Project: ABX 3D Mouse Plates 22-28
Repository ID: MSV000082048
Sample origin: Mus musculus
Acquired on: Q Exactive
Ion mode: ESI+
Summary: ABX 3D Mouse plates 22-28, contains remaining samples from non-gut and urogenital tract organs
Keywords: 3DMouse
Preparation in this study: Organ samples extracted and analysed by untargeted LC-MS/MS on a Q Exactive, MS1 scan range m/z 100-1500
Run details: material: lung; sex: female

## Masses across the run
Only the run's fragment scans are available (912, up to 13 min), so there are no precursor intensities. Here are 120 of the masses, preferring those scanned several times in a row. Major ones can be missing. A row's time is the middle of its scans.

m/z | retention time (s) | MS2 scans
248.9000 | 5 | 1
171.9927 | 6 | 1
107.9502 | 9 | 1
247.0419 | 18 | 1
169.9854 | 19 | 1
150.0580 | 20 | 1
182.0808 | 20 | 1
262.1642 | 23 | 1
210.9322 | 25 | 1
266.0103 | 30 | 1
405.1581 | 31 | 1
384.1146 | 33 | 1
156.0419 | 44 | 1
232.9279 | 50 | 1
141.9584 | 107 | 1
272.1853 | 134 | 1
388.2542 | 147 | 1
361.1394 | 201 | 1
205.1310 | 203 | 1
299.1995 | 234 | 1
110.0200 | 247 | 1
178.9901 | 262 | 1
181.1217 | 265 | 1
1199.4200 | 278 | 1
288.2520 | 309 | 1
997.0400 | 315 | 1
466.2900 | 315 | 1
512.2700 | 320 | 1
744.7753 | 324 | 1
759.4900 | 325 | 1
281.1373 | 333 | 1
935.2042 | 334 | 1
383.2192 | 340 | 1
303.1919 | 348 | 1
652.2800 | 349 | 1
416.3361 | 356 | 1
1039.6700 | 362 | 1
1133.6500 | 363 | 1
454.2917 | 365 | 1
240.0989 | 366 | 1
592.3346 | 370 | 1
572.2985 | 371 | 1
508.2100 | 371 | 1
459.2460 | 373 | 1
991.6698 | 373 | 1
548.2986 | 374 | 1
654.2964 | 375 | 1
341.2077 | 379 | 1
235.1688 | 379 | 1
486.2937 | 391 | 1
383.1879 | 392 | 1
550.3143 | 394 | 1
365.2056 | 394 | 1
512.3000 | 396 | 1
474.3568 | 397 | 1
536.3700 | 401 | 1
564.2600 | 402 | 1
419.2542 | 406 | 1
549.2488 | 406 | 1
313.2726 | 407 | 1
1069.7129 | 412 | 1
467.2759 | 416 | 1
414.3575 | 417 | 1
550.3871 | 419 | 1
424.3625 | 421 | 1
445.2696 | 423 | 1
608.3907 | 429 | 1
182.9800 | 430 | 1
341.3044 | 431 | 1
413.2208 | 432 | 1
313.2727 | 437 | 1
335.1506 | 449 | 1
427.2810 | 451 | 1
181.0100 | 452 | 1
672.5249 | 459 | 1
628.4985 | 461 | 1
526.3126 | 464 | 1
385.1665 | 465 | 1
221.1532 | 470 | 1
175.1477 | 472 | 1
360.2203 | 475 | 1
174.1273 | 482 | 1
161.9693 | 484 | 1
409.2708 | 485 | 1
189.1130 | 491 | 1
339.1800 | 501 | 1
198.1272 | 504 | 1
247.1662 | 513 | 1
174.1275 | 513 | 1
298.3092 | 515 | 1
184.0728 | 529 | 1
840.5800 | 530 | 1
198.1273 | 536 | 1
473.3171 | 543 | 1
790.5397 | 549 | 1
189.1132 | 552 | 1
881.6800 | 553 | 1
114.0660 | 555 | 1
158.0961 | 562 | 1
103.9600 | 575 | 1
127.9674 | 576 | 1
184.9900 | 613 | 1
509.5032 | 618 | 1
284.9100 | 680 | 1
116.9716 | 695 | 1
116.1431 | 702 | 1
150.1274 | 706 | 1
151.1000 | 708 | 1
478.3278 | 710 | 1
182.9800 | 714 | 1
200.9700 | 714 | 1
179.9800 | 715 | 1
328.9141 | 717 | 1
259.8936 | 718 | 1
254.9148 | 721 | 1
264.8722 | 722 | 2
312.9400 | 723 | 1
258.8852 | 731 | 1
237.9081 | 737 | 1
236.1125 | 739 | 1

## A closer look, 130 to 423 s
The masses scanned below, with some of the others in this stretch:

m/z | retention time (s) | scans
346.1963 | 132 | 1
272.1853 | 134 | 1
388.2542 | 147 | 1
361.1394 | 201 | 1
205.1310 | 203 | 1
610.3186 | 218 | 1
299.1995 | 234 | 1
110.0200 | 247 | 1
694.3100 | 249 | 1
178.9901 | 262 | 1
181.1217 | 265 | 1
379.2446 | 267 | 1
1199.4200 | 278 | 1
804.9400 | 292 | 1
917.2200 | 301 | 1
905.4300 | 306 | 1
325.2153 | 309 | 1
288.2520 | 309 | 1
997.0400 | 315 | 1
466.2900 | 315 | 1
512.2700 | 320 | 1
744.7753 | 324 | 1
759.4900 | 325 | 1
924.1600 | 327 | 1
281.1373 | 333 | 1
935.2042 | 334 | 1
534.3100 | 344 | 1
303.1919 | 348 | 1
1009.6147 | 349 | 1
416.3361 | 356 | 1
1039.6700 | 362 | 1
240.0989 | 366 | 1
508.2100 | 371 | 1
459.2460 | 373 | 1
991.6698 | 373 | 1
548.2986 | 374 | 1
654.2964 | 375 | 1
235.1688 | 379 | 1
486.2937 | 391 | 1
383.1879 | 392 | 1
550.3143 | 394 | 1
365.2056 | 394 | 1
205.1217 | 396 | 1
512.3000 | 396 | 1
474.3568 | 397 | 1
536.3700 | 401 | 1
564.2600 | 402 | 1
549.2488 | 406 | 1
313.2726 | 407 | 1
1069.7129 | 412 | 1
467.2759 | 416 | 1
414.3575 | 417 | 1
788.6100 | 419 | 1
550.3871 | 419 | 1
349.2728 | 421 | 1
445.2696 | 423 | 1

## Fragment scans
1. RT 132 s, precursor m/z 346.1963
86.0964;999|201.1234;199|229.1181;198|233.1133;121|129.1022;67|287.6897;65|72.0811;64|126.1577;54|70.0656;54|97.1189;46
Tentatively Leu-Asp-Val, CC(C)CC(N)C(=O)NC(CC(=O)O)C(=O)NC(C(=O)O)C(C)C or a related isomer (C15H27N3O6, [M+H]+).
Possible structures for C15H27N3O6 [M+H]+ (probability):
Leu-Asp-Val, CC(C)CC(N)C(=O)NC(CC(=O)O)C(=O)NC(C(=O)O)C(C)C 22%
Ile-Asp-Val, CCC(C)C(N)C(=O)NC(CC(=O)O)C(=O)NC(C(=O)O)C(C)C 4%
other 74%

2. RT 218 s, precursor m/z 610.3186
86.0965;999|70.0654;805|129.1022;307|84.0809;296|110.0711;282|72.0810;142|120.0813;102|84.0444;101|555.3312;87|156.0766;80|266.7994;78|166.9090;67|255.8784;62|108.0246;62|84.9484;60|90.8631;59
Fragments with one fitting formula: 129.1022 C6H13N2O+, 110.0711 C5H8N3+, 86.0965 C5H12N+, 84.0809 C5H10N+, 70.0654 C4H8N+. Commonly read as 110.0711 (histidine immonium), 86.0965 (leucine or isoleucine immonium), 84.0809 (lysine or pipecolate immonium), though other structures fit.

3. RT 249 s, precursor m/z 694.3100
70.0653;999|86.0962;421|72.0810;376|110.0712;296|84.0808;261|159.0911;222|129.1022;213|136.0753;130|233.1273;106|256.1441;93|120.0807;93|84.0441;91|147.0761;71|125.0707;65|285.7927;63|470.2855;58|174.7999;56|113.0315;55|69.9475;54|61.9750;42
Fragments with one fitting formula: 110.0712 C5H8N3+, 86.0962 C5H12N+, 84.0808 C5H10N+, 72.0810 C4H10N+, 70.0653 C4H8N+. Commonly read as 110.0712 (histidine immonium), 86.0962 (leucine or isoleucine immonium), 84.0808 (lysine or pipecolate immonium), though other structures fit. Tentative formulas, best first: C40H44N3O8+ 0.09.

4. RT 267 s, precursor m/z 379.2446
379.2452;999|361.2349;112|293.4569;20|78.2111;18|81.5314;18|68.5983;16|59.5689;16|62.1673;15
Mass differences fit H2O to 361.2349. Ion formula probably C20H36NaO5+. A better scan would help confirm this.

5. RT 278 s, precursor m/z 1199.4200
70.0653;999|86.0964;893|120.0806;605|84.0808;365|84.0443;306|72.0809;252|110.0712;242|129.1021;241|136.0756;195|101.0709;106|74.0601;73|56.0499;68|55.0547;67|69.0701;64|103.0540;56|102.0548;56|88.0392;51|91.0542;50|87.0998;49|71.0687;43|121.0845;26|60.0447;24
Fragments with one fitting formula: 120.0806 C8H10N+, 86.0964 C5H12N+, 84.0808 C5H10N+, 84.0443 C4H6NO+, 70.0653 C4H8N+. Commonly read as 120.0806 (phenylalanine immonium), 86.0964 (leucine or isoleucine immonium), 84.0808 (lysine or pipecolate immonium), though other structures fit.

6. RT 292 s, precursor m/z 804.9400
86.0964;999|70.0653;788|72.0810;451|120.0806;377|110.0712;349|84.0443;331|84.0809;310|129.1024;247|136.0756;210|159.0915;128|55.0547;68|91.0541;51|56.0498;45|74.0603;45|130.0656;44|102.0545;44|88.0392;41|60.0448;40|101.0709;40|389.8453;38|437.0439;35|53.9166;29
Fragments with one fitting formula: 120.0806 C8H10N+, 110.0712 C5H8N3+, 86.0964 C5H12N+, 72.0810 C4H10N+, 70.0653 C4H8N+. Commonly read as 120.0806 (phenylalanine immonium), 110.0712 (histidine immonium), 86.0964 (leucine or isoleucine immonium), though other structures fit.

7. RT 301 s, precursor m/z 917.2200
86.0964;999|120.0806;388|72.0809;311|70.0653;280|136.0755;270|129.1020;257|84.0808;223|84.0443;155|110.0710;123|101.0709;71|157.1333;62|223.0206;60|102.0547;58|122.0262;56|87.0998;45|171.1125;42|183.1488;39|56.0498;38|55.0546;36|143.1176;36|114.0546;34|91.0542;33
Fragments with one fitting formula: 136.0755 C8H10NO+, 120.0806 C8H10N+, 86.0964 C5H12N+, 72.0809 C4H10N+, 70.0653 C4H8N+. Commonly read as 136.0755 (tyrosine immonium), 120.0806 (phenylalanine immonium), 86.0964 (leucine or isoleucine immonium), though other structures fit.

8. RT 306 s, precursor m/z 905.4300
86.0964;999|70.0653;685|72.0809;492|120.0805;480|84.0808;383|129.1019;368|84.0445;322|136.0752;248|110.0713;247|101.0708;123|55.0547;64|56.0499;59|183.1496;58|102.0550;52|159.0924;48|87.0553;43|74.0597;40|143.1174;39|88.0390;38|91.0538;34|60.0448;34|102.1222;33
Fragments with one fitting formula: 120.0805 C8H10N+, 86.0964 C5H12N+, 84.0808 C5H10N+, 72.0809 C4H10N+, 70.0653 C4H8N+. Commonly read as 120.0805 (phenylalanine immonium), 86.0964 (leucine or isoleucine immonium), 84.0808 (lysine or pipecolate immonium), though other structures fit.

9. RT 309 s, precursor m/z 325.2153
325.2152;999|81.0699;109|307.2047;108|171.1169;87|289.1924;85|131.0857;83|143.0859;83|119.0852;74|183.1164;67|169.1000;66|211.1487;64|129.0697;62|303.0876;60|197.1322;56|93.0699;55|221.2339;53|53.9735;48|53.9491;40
Mass differences fit H2O to 307.2047. Likely Iloprost, CC#CCC(C)C(O)C=CC1C(O)CC2CC(=CCCCC(=O)O)CC21 (C22H32O4, [M+H-2H2O]+).
Possible structures for C22H32O4 [M+H-2H2O]+ (probability):
Iloprost, CC#CCC(C)C(O)C=CC1C(O)CC2CC(=CCCCC(=O)O)CC21 75%
other 25%

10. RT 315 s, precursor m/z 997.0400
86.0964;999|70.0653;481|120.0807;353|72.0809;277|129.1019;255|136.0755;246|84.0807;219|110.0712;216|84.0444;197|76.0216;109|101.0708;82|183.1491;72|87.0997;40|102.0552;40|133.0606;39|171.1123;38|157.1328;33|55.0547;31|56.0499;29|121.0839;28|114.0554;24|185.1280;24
Fragments with one fitting formula: 129.1019 C6H13N2O+, 120.0807 C8H10N+, 86.0964 C5H12N+, 72.0809 C4H10N+, 70.0653 C4H8N+. Commonly read as 120.0807 (phenylalanine immonium), 86.0964 (leucine or isoleucine immonium), 70.0653 (proline immonium), though other structures fit.

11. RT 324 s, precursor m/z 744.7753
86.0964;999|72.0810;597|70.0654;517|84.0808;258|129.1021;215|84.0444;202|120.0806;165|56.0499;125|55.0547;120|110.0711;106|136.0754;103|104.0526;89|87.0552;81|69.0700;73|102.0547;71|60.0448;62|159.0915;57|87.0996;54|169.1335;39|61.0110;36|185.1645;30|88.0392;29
Fragments with one fitting formula: 129.1021 C6H13N2O+, 86.0964 C5H12N+, 84.0808 C5H10N+, 72.0810 C4H10N+, 70.0654 C4H8N+. Commonly read as 86.0964 (leucine or isoleucine immonium), 84.0808 (lysine or pipecolate immonium), 70.0654 (proline immonium), though other structures fit.

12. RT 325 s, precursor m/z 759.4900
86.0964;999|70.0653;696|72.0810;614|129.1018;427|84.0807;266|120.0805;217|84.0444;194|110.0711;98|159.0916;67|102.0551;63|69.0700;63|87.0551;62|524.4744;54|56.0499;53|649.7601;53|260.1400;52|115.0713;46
Fragments with one fitting formula: 129.1018 C6H13N2O+, 86.0964 C5H12N+, 84.0807 C5H10N+, 72.0810 C4H10N+, 70.0653 C4H8N+. Commonly read as 86.0964 (leucine or isoleucine immonium), 84.0807 (lysine or pipecolate immonium), 70.0653 (proline immonium), though other structures fit.

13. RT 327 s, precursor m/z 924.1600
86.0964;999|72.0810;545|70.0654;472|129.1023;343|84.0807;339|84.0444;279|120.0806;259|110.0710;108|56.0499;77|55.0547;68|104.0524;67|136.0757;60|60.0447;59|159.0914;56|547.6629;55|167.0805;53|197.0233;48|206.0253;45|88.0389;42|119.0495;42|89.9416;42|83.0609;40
Fragments with one fitting formula: 129.1023 C6H13N2O+, 86.0964 C5H12N+, 84.0807 C5H10N+, 72.0810 C4H10N+, 70.0654 C4H8N+. Commonly read as 86.0964 (leucine or isoleucine immonium), 84.0807 (lysine or pipecolate immonium), 70.0654 (proline immonium), though other structures fit.

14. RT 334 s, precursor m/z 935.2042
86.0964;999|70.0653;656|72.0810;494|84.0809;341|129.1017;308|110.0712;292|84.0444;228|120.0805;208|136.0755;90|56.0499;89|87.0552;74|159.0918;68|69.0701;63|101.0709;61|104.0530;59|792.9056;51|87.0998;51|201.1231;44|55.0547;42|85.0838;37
Fragments with one fitting formula: 129.1017 C6H13N2O+, 86.0964 C5H12N+, 84.0809 C5H10N+, 72.0810 C4H10N+, 70.0653 C4H8N+. Commonly read as 86.0964 (leucine or isoleucine immonium), 84.0809 (lysine or pipecolate immonium), 70.0653 (proline immonium), though other structures fit.

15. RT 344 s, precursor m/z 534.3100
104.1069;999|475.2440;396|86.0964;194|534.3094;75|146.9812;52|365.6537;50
Fragments with one fitting formula: 104.1069 C5H14NO+, 86.0964 C5H12N+. Commonly read as 104.1069 (choline), 86.0964 (leucine or isoleucine immonium), though other structures fit.

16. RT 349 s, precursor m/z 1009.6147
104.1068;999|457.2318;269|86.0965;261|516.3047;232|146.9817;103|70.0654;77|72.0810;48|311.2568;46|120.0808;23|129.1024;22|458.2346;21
Fragments with one fitting formula: 104.1068 C5H14NO+, 86.0965 C5H12N+, 70.0654 C4H8N+. Commonly read as 104.1068 (choline), 86.0965 (leucine or isoleucine immonium), though other structures fit.

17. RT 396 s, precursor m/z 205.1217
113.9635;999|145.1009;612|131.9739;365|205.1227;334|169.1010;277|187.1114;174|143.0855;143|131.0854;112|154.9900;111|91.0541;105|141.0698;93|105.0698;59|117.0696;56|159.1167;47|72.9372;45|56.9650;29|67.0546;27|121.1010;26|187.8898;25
Mass differences fit H2O to 187.1114, 2 H2O to 169.1010, C2H4O2 to 145.1009. The ion is C13H17O2+.

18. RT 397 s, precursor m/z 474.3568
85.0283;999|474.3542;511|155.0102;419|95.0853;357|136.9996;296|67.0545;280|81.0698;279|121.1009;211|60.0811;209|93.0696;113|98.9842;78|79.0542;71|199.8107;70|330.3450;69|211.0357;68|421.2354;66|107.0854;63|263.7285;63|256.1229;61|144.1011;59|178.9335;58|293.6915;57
Fragments with one fitting formula: 121.1009 C9H13+, 95.0853 C7H11+, 85.0283 C4H5O2+, 81.0698 C6H9+, 67.0545 C5H7+. Commonly read as 85.0283 (the acylcarnitine marker), though other structures fit.

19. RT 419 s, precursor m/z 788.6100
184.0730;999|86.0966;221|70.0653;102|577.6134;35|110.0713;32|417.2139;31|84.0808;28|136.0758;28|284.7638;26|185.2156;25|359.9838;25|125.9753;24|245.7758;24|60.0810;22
Fragments with one fitting formula: 86.0966 C5H12N+, 70.0653 C4H8N+.

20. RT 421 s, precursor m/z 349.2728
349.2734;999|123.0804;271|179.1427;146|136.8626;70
The ion is C22H37O3+.
Possible structures for C22H36O3 [M+H]+ (probability):
12,15-Epoxy-13,14-dimethyleicosa-10,12,14-trienoic acid, CCCCCc1oc(C=CCCCCCCCCC(=O)O)c(C)c1C 23%
COC(CC1(C)C(C)C(C2CC2C)CC2(C)C(C)=CC(=O)CC21)OC 8%
C=CC(C)(CCC=C(C)C)CC(=O)OOC(C)(C=C)CCC=C(C)C 7%
other 62%

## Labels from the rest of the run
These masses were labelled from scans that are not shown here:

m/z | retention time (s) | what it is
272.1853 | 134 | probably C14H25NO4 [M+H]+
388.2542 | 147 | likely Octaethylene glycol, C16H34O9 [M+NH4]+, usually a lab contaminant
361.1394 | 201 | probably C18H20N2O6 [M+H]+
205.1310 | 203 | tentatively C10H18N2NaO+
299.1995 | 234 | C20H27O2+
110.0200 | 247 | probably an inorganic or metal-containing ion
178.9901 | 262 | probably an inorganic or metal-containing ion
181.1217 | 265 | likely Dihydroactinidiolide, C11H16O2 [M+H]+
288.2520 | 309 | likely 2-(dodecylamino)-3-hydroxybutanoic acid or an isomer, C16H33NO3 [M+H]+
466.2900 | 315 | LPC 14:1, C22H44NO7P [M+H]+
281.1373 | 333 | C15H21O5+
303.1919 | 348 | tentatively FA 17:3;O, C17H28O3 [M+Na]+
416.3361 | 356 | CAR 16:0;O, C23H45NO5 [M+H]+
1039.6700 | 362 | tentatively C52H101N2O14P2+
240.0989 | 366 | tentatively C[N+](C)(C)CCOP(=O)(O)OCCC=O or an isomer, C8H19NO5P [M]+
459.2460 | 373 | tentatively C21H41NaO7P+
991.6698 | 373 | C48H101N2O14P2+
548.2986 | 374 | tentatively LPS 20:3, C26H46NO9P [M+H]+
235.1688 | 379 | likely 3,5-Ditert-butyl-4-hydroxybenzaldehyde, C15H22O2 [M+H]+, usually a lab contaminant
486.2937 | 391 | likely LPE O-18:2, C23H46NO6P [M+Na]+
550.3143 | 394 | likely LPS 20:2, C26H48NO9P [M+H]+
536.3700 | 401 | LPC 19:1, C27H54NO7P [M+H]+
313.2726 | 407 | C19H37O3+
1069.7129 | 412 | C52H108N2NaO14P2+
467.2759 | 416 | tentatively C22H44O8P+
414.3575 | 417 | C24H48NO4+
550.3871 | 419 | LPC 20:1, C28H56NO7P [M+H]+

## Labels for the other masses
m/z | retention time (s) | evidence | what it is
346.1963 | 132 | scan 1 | tentatively Leu-Asp-Val or an isomer, C15H27N3O6 [M+H]+
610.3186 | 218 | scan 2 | unknown
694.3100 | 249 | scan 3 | unknown
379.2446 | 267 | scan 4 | tentatively C20H36NaO5+
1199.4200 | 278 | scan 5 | unknown
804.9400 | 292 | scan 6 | unknown
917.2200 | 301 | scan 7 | unknown
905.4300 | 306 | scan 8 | unknown
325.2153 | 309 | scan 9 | likely Iloprost, C22H32O4 [M+H-2H2O]+
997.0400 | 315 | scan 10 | unknown
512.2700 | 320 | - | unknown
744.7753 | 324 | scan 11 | unknown
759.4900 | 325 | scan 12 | unknown
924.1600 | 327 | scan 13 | unknown
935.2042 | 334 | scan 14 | unknown
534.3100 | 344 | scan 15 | unknown
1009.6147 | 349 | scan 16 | unknown
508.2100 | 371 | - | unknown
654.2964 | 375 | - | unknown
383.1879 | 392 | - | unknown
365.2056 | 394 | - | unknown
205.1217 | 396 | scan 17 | probably C13H17O2+
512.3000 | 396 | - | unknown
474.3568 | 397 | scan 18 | unknown
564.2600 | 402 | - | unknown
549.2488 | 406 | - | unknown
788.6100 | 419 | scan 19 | unknown
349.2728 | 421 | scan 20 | C22H37O3+
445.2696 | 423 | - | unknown